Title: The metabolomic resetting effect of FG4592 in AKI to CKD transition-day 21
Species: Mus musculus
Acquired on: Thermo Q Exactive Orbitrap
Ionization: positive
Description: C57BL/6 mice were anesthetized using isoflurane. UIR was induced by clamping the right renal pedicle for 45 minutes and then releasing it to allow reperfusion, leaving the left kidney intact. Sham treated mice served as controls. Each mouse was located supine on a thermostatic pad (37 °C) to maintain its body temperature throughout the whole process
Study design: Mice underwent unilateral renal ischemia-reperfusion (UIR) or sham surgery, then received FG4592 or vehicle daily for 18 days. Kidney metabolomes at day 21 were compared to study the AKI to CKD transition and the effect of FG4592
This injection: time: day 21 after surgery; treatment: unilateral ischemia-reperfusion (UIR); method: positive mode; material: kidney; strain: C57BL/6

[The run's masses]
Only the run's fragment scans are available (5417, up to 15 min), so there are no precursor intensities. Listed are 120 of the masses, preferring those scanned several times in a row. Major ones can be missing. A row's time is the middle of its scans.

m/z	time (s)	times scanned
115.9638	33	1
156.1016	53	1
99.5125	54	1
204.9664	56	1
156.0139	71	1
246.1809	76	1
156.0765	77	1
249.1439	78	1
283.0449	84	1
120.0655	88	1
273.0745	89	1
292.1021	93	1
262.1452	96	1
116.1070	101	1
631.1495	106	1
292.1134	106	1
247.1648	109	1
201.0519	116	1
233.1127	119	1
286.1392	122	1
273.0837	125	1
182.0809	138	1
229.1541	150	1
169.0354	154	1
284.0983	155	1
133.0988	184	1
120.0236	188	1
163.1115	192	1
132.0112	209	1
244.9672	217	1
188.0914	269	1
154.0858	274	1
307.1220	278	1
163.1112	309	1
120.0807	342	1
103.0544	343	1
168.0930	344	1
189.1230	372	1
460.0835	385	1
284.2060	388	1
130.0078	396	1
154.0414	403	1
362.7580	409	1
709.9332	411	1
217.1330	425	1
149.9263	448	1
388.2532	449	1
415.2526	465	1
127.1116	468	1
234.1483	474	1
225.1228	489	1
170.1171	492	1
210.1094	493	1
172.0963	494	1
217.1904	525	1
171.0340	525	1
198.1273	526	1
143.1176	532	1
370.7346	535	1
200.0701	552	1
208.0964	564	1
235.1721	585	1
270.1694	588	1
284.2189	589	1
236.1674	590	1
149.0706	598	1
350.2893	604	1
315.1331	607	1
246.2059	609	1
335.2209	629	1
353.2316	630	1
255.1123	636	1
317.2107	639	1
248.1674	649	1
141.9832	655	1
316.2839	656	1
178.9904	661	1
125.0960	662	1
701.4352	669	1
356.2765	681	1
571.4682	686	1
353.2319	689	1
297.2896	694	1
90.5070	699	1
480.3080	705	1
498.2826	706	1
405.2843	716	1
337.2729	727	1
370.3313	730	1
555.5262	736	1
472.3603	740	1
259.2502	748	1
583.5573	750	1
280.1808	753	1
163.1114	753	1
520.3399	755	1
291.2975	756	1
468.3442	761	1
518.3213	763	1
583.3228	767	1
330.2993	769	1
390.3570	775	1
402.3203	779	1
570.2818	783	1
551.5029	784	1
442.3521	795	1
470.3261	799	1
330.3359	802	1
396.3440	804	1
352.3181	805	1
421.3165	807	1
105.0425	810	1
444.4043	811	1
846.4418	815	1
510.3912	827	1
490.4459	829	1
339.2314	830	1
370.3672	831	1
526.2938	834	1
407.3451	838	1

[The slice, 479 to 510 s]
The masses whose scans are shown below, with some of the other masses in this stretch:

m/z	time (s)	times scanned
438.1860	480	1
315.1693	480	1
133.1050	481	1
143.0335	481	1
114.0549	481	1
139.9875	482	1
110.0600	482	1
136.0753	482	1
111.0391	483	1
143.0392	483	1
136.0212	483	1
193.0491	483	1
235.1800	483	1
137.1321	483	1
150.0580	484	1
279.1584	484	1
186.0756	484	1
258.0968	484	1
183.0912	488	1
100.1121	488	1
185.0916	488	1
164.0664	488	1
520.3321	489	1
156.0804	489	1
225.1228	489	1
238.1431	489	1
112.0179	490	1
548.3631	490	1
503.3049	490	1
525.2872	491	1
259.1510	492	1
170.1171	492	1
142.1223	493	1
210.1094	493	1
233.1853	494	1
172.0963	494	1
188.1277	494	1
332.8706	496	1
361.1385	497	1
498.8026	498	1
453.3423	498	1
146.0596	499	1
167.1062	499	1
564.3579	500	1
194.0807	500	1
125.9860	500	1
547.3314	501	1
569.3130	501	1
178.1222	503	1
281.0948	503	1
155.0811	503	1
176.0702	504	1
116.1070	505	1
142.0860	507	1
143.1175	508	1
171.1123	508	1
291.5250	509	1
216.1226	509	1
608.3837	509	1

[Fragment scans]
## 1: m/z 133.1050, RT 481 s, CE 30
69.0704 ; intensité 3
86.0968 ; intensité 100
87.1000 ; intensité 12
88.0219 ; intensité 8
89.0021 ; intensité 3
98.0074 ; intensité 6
C6H14NO2+; most likely C6H13NO2 as [M+H]+. No structure assigned. What was isolated is the M+1 isotope of that ion. Estimated probability 0.93. The spectrum may be mixed.

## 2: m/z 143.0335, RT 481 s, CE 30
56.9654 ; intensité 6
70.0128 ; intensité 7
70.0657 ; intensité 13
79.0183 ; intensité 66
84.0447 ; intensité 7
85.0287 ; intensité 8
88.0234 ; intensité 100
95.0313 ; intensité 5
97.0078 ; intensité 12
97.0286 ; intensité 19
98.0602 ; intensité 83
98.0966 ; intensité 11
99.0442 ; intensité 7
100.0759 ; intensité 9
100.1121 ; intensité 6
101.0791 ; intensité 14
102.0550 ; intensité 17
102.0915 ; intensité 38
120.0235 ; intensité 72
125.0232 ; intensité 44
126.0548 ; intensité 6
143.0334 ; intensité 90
Losses from the precursor: H2O to 125.0232, CH2O2 + H2O to 79.0183. Fragments with one fitting formula: 125.0232 C6H5O3+, 99.0442 C5H7O2+, 97.0286 C5H5O2+, 85.0287 C4H5O2+, 79.0183 C5H3O+. No confident formula. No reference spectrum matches. The spectrum may be mixed.

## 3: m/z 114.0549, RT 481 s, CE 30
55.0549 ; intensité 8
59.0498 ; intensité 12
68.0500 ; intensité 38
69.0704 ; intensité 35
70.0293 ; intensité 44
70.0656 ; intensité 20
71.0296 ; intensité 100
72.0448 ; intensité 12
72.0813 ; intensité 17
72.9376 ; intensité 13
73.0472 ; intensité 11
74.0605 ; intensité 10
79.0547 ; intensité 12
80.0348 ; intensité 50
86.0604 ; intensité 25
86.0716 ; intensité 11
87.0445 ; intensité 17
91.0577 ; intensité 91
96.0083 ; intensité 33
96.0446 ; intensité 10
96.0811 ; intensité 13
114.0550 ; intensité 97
C5H8NO2+; most likely C5H7NO2 as [M+H]+. No structure assigned. The spectrum may be mixed.

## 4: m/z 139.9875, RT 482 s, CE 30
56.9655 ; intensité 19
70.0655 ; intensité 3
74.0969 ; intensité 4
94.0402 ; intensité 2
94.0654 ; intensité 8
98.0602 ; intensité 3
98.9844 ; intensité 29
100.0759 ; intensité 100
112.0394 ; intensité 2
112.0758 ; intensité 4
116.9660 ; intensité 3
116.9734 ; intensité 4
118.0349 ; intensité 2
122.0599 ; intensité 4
No confident formula. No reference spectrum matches. The spectrum may be mixed.

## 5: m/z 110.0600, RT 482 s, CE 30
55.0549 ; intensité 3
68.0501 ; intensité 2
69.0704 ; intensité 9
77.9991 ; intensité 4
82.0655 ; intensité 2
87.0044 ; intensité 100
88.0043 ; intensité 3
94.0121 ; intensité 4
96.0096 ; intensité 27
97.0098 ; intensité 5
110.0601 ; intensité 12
Ion formula probably C6H8NO+. May be an in-source fragment. Much of the strong signal is not assigned to this ion. The spectrum may be mixed.

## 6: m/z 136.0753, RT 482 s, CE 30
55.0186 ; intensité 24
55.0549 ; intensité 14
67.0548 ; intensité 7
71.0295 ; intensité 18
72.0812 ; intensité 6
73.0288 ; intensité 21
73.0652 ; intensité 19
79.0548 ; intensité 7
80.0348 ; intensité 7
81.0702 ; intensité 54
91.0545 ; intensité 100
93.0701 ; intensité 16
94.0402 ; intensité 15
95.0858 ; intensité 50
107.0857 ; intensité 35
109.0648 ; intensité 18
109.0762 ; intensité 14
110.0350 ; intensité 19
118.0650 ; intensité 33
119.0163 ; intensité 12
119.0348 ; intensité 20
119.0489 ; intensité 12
Ion formula C8H10NO+; adduct and structure open. This scan alone may not settle the call. Estimated probability 0.97. The spectrum may be mixed.
Peak formulas, by exact mass:
55.0186 = C3H3O+ (C5H7N lost)
55.0549 = C4H7+ (C4H3NO lost)
67.0548 = C5H7+ (C3H3NO lost)
79.0548 = C6H7+ (C2H3NO lost)
81.0702 = C6H9+ (C2HNO lost)
91.0545 = C7H7+ (CH3NO lost)
93.0701 = C7H9+ (HNCO lost)
109.0648 = C7H9O+ (HCN lost)
118.0650 = C8H8N+ (H2O lost)
119.0489 = C8H7O+ (NH3 lost)

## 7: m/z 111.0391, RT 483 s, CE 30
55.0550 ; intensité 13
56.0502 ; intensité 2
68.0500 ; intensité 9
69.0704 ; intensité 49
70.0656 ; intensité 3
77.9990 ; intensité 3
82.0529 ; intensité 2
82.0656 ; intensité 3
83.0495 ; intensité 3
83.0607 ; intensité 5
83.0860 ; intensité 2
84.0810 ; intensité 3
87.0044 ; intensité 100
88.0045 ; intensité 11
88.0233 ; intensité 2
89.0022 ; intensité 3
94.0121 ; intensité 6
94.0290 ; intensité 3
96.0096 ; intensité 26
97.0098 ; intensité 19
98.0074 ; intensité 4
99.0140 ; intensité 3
No confident formula. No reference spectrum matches. The spectrum may be mixed.

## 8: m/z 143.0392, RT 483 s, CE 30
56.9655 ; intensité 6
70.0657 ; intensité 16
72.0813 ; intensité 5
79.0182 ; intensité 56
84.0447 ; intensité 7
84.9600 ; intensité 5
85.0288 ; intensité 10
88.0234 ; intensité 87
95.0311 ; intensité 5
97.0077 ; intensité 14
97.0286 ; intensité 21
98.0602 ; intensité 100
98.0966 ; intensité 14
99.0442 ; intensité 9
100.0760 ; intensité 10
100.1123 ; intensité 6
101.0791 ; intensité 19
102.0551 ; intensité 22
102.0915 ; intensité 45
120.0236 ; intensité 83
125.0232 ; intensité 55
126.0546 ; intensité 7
Fragments with one fitting formula: 98.0602 C5H8NO+, 84.0447 C4H6NO+, 70.0657 C4H8N+. No confident formula. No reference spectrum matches. The spectrum may be mixed.

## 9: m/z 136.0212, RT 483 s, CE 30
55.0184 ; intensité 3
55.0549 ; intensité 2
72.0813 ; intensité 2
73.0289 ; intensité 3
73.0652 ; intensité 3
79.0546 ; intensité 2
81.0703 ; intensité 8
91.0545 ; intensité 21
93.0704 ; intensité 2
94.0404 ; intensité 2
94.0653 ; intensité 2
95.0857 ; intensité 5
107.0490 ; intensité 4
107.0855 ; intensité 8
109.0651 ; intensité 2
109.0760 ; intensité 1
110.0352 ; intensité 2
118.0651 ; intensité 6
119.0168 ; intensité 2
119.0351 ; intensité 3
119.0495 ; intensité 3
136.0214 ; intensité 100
Ion formula probably C7H6NS+. This spectrum alone may not be enough to confirm it. The spectrum may be mixed.

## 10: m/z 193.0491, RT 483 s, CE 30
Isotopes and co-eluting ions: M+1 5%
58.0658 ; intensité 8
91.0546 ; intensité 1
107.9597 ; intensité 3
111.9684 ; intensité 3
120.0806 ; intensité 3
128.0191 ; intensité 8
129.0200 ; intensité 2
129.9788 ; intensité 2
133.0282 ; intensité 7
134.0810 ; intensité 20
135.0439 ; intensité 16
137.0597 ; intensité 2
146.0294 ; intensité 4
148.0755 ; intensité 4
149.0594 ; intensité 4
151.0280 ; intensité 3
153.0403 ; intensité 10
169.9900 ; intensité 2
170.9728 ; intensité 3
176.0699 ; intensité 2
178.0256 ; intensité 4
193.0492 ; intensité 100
Losses from the precursor: CO2 to 149.0594, C2H4O2 to 133.0282. Fragments with one fitting formula: 91.0546 C7H7+, 58.0658 C3H8N+. No confident formula. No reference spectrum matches.

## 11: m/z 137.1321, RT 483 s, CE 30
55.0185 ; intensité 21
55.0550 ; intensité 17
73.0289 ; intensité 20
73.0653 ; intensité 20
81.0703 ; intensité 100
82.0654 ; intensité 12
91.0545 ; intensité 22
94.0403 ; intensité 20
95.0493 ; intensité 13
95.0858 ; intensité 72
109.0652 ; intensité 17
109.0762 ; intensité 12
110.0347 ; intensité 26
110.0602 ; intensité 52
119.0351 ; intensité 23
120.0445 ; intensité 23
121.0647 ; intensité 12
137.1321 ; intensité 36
Ion formula C10H17+; adduct and structure open. The spectrum may be mixed.

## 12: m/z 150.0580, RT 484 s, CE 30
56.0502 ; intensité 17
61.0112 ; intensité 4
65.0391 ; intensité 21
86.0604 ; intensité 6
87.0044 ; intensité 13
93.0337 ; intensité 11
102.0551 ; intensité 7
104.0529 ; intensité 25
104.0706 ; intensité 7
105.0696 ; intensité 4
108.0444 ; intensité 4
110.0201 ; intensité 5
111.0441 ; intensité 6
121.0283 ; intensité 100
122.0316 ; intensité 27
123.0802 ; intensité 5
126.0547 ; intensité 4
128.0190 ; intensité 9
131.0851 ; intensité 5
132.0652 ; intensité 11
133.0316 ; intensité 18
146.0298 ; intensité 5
Fragments with one fitting formula: 104.0706 C4H10NO2+, 102.0551 C4H8NO2+, 86.0604 C4H8NO+, 56.0502 C3H6N+. No confident formula. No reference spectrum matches. The spectrum may be mixed.

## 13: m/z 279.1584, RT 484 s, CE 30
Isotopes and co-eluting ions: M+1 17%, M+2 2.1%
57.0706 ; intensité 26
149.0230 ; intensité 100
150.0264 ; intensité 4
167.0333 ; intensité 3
Tentatively Dibutyl phthalate, CCCCOC(=O)c1ccccc1C(=O)OCCCC or a related isomer (C16H22O4, [M+H]+). Estimated probability 0.55. Likely class: Benzene and substituted derivatives.
Peak formulas, by exact mass:
57.0706 = C4H9+
149.0230 = C8H5O3+

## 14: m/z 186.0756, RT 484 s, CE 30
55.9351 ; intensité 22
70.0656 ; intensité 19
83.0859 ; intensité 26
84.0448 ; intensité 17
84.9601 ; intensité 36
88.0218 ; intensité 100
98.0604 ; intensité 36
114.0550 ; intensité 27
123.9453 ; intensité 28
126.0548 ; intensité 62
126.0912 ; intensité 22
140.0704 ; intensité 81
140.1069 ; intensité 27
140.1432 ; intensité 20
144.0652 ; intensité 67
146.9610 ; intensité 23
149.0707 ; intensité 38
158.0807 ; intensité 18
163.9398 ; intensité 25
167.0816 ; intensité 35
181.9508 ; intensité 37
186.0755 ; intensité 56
Ion formula probably C8H12NO4+. Estimated probability 0.78. The spectrum may be mixed.
Peak formulas, by exact mass:
70.0656 = C4H8N+
83.0859 = C6H11+
84.0448 = C4H6NO+
98.0604 = C5H8NO+ (C3H4O3 lost)
114.0550 = C5H8NO2+ (C3H4O2 lost)
126.0548 = C6H8NO2+ (C2H4O2 lost)
140.0704 = C7H10NO2+ (CH2O2 lost)
144.0652 = C6H10NO3+ (C2H2O lost)
158.0807 = C7H12NO3+ (CO lost)
186.0755 = precursor

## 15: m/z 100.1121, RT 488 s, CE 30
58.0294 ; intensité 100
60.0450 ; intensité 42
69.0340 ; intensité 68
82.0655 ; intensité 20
Ion formula probably C6H14N+. The spectrum may be mixed.

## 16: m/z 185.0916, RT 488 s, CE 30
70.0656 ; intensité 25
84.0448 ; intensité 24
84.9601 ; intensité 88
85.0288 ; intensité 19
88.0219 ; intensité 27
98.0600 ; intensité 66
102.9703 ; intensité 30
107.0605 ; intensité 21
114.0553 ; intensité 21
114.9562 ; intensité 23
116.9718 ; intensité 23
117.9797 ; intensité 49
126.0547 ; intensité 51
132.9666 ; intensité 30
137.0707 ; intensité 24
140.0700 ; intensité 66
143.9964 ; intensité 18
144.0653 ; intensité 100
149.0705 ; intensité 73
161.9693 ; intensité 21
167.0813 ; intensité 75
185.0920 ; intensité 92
Ion formula C8H13N2O3+; adduct and structure open. This scan alone may not settle the call. Estimated probability 0.96. The spectrum may be mixed.
Peak formulas, by exact mass:
70.0656 = C4H8N+
84.0448 = C4H6NO+
85.0288 = C4H5O2+
98.0600 = C5H8NO+ (C3H5NO2 lost)
107.0605 = C6H7N2+ (C2H6O3 lost)
114.0553 = C5H8NO2+ (C3H5NO lost)
126.0547 = C6H8NO2+ (C2H5NO lost)
137.0707 = C7H9N2O+ (CH4O2 lost)
140.0700 = C7H10NO2+ (CH3NO lost)
144.0653 = C6H10NO3+ (C2H3N lost)
149.0705 = C8H9N2O+ (2 H2O lost)
167.0813 = C8H11N2O2+ (H2O lost)
185.0920 = precursor

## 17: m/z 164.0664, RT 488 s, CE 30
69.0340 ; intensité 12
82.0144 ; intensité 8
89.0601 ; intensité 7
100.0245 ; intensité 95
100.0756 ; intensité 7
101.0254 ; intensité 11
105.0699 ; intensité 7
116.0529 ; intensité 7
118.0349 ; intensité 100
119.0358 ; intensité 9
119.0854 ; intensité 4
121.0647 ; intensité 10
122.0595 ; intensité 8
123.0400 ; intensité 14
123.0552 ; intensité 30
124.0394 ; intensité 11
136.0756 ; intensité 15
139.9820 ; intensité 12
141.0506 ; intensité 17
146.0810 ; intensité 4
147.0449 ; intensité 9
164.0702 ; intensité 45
Fragments with one fitting formula: 105.0699 C8H9+, 100.0756 C5H10NO+, 89.0601 C4H9O2+. No confident formula. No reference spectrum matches. The spectrum may be mixed.

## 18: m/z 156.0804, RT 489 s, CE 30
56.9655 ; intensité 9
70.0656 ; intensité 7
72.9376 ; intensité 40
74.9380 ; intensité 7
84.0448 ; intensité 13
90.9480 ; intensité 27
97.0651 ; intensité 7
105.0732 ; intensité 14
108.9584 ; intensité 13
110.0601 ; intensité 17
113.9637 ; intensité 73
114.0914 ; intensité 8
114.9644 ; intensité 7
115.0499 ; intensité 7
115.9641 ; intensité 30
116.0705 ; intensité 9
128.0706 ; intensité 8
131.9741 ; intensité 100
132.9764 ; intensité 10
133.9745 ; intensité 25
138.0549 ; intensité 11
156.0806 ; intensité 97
Fragments with one fitting formula: 97.0651 C6H9O+. No confident formula. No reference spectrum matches. The spectrum may be mixed.

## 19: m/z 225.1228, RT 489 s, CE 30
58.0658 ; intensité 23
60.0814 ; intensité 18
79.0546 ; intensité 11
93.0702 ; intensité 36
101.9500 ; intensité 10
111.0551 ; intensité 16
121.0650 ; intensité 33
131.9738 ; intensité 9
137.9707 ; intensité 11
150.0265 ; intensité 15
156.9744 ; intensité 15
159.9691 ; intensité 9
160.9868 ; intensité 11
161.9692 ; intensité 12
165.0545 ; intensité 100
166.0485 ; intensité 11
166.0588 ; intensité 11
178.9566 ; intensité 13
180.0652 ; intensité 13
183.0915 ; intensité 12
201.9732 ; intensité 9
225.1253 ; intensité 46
Ion formula probably C11H17N2O3+. Estimated probability 0.82. The spectrum may be mixed.
Peak formulas, by exact mass:
58.0658 = C3H8N+
60.0814 = C3H10N+
79.0546 = C6H7+
93.0702 = C7H9+
111.0551 = C5H7N2O+
121.0650 = C8H9O+
165.0545 = C9H9O3+ (C2H8N2 lost)
180.0652 = C9H10NO3+ (C2H7N lost)
225.1253 = precursor

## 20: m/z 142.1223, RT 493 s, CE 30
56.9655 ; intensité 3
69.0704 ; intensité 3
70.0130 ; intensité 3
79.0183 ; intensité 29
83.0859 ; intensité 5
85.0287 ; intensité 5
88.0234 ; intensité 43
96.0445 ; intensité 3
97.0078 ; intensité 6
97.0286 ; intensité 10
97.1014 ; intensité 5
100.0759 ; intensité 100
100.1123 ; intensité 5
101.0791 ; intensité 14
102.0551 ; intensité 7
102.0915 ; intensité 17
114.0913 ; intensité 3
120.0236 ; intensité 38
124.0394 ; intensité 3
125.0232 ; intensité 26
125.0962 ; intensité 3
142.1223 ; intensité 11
Ion formula C8H16NO+; adduct and structure open. May be an in-source fragment. Much of the strong signal is not assigned to this ion. The spectrum may be mixed.

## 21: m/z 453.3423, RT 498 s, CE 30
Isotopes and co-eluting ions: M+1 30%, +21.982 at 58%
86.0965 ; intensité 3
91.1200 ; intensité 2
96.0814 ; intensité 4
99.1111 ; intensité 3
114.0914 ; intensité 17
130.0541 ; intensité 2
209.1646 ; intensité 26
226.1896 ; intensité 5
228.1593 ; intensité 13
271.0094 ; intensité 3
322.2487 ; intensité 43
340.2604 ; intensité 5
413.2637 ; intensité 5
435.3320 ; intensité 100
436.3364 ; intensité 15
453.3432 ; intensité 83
Ion formula C24H45N4O4+; adduct and structure open.

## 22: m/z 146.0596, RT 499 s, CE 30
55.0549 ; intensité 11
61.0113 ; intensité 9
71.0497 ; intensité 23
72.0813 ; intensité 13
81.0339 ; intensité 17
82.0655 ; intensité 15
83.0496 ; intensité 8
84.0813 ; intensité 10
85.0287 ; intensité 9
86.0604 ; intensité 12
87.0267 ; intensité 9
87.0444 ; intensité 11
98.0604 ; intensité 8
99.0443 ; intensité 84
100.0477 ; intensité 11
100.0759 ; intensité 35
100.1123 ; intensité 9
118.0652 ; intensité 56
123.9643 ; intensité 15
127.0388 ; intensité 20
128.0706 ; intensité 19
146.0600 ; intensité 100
Ion formula C9H8NO+; adduct and structure open. The spectrum may be mixed.

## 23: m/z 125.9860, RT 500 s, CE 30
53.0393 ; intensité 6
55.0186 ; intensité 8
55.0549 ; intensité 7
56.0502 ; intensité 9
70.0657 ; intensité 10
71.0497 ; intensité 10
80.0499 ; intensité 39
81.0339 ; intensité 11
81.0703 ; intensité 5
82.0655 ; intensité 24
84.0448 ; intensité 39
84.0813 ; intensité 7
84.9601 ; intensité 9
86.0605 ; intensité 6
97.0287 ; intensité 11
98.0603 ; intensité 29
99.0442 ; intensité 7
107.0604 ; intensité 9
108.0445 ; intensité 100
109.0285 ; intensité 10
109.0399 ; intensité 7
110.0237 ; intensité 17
No confident formula. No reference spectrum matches. The spectrum may be mixed.

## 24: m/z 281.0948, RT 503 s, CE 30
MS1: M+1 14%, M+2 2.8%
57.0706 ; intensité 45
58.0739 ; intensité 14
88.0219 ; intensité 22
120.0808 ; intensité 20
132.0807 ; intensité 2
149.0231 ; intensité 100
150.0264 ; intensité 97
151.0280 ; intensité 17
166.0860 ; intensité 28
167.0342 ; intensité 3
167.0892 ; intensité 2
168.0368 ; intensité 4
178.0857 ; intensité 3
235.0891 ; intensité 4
Ion formula probably C13H17N2O3S+. Another ion of the same compound would help confirm this. Estimated probability 0.57.
Peak formulas, by exact mass:
57.0706 = C4H9+
88.0219 = C3H6NS+
120.0808 = C8H10N+
149.0231 = C8H5O3+
166.0860 = C9H12NO2+

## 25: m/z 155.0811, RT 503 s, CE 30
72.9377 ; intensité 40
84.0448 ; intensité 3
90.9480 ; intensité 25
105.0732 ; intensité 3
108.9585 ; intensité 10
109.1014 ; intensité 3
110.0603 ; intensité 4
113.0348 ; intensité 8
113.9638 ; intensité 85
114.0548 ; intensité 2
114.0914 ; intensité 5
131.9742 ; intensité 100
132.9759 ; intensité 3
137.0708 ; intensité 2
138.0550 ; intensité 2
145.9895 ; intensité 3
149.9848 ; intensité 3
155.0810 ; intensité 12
Reads as inorganic or metal-containing ion. Estimated probability 0.80. The spectrum may be mixed.

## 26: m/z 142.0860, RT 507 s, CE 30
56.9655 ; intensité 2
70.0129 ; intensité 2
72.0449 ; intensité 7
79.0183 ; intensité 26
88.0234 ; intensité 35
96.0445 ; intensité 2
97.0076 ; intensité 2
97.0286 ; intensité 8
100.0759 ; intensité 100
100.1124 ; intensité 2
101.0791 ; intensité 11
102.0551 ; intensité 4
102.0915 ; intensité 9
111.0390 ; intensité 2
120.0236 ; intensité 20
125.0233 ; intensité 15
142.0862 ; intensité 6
C7H12NO2+; most likely C7H11NO2 as [M+H]+. No structure assigned. Estimated probability 0.80. The spectrum may be mixed.
Peak formulas, by exact mass:
72.0449 = C3H6NO+ (C4H6O lost)
79.0183 = C5H3O+
97.0286 = C5H5O2+ (C2H7N lost)
100.0759 = C5H10NO+ (C2H2O lost)
102.0551 = C4H8NO2+ (C3H4 lost)
142.0862 = precursor

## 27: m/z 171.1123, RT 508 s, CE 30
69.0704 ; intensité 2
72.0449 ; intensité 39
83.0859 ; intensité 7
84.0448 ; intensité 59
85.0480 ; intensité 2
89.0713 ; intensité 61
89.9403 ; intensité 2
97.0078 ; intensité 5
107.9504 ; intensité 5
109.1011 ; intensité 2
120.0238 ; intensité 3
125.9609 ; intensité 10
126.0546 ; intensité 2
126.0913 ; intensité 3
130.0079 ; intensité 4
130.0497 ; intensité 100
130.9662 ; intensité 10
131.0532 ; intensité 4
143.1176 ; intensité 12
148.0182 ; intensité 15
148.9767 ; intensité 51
C8H15N2O2+; most likely C8H14N2O2 as [M+H]+. No structure assigned. Estimated probability 0.73. The spectrum may be mixed.
Peak formulas, by exact mass:
72.0449 = C3H6NO+ (C5H9NO lost)
83.0859 = C6H11+ (C2H4N2O2 lost)
84.0448 = C4H6NO+ (C4H9NO lost)
89.0713 = C3H9N2O+ (C5H6O lost)
143.1176 = C7H15N2O+ (CO lost)

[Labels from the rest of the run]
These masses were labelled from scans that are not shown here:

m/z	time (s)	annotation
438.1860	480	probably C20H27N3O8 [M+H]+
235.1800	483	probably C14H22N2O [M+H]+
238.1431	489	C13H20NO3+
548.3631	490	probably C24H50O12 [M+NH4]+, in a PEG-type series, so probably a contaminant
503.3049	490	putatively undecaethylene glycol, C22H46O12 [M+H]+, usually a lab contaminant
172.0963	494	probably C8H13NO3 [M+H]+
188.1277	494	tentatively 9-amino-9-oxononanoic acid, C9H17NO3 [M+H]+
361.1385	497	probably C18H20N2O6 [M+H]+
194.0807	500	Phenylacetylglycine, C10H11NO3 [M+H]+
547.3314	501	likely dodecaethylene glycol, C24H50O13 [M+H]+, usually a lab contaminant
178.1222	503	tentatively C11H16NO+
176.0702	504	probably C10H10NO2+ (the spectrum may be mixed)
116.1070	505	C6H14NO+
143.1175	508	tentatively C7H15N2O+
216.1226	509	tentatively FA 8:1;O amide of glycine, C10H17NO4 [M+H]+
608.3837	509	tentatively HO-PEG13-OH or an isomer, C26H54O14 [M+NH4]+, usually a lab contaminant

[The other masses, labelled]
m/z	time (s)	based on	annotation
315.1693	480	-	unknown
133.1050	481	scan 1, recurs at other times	perhaps an isotope peak of C6H14NO2+ (perhaps background, or a peak's tail)
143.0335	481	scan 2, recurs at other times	unknown (perhaps background, or a peak's tail)
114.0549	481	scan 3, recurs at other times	probably C5H7NO2 [M+H]+ (the spectrum may be mixed) (perhaps background, or a peak's tail)
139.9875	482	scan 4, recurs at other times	unknown (perhaps background, or a peak's tail)
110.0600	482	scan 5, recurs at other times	tentatively C6H8NO+ (the spectrum may be mixed) (perhaps background, or a peak's tail)
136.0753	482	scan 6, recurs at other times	probably C8H10NO+ (the spectrum may be mixed) (perhaps background, or a peak's tail)
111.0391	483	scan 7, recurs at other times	unknown (perhaps background, or a peak's tail)
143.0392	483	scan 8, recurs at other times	unknown (perhaps background, or a peak's tail)
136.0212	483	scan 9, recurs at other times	tentatively C7H6NS+ (the spectrum may be mixed) (perhaps background, or a peak's tail)
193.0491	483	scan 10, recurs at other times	unknown (perhaps background, or a peak's tail)
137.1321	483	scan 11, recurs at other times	probably C10H17+ (the spectrum may be mixed) (perhaps background, or a peak's tail)
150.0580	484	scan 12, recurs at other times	unknown (perhaps background, or a peak's tail)
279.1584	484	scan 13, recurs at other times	tentatively Dibutyl phthalate or an isomer, C16H22O4 [M+H]+, usually a lab contaminant (perhaps background, or a peak's tail)
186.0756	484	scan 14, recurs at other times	tentatively C8H12NO4+ (the spectrum may be mixed) (perhaps background, or a peak's tail)
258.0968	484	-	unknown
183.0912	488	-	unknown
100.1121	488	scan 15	tentatively C6H14N+ (the spectrum may be mixed)
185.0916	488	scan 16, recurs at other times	probably C8H13N2O3+ (the spectrum may be mixed) (perhaps background, or a peak's tail)
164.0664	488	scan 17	unknown
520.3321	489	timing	probably [M+NH4]+ of the molecule that gives 503.3049 (putatively undecaethylene glycol), usually a lab contaminant
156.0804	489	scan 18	unknown
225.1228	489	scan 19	tentatively C11H17N2O3+ (the spectrum may be mixed)
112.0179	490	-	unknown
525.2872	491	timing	probably [M+Na]+ of the molecule that gives 503.3049 (putatively undecaethylene glycol), usually a lab contaminant
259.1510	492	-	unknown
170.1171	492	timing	probably [M+H-H2O]+ of the molecule that gives 188.1277 (tentatively 9-amino-9-oxononanoic acid)
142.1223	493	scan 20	probably C8H16NO+ (the spectrum may be mixed)
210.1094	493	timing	probably [M+Na]+ of the molecule that gives 188.1277 (tentatively 9-amino-9-oxononanoic acid)
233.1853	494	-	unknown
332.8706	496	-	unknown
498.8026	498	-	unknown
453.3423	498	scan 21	probably C24H45N4O4+
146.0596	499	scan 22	probably C9H8NO+ (the spectrum may be mixed)
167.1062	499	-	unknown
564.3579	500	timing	probably [M+NH4]+ of the molecule that gives 547.3314 (likely dodecaethylene glycol), usually a lab contaminant
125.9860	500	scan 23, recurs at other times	unknown (perhaps background, or a peak's tail)
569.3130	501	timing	probably [M+Na]+ of the molecule that gives 547.3314 (likely dodecaethylene glycol), usually a lab contaminant
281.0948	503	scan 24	tentatively C13H17N2O3S+
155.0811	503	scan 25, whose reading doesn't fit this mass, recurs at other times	unknown (perhaps background, or a peak's tail)
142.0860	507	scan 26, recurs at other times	probably C7H11NO2 [M+H]+ (the spectrum may be mixed) (perhaps background, or a peak's tail)
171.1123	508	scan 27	probably C8H14N2O2 [M+H]+ (the spectrum may be mixed)
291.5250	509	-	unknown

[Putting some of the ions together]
- At 490 s, 3 masses probably come from one molecule, putatively undecaethylene glycol (C22H46O12), usually a lab contaminant: 503.3049 [M+H]+, 525.2872 [M+Na]+ and 520.3321 [M+NH4]+.
- At 494 s, 3 masses probably come from one molecule, tentatively 9-amino-9-oxononanoic acid (C9H17NO3): 188.1277 [M+H]+, 210.1094 [M+Na]+ and 170.1171 [M+H-H2O]+.
- At 501 s, 3 masses probably come from one molecule, likely dodecaethylene glycol (C24H50O13), usually a lab contaminant: 547.3314 [M+H]+, 569.3130 [M+Na]+ and 564.3579 [M+NH4]+.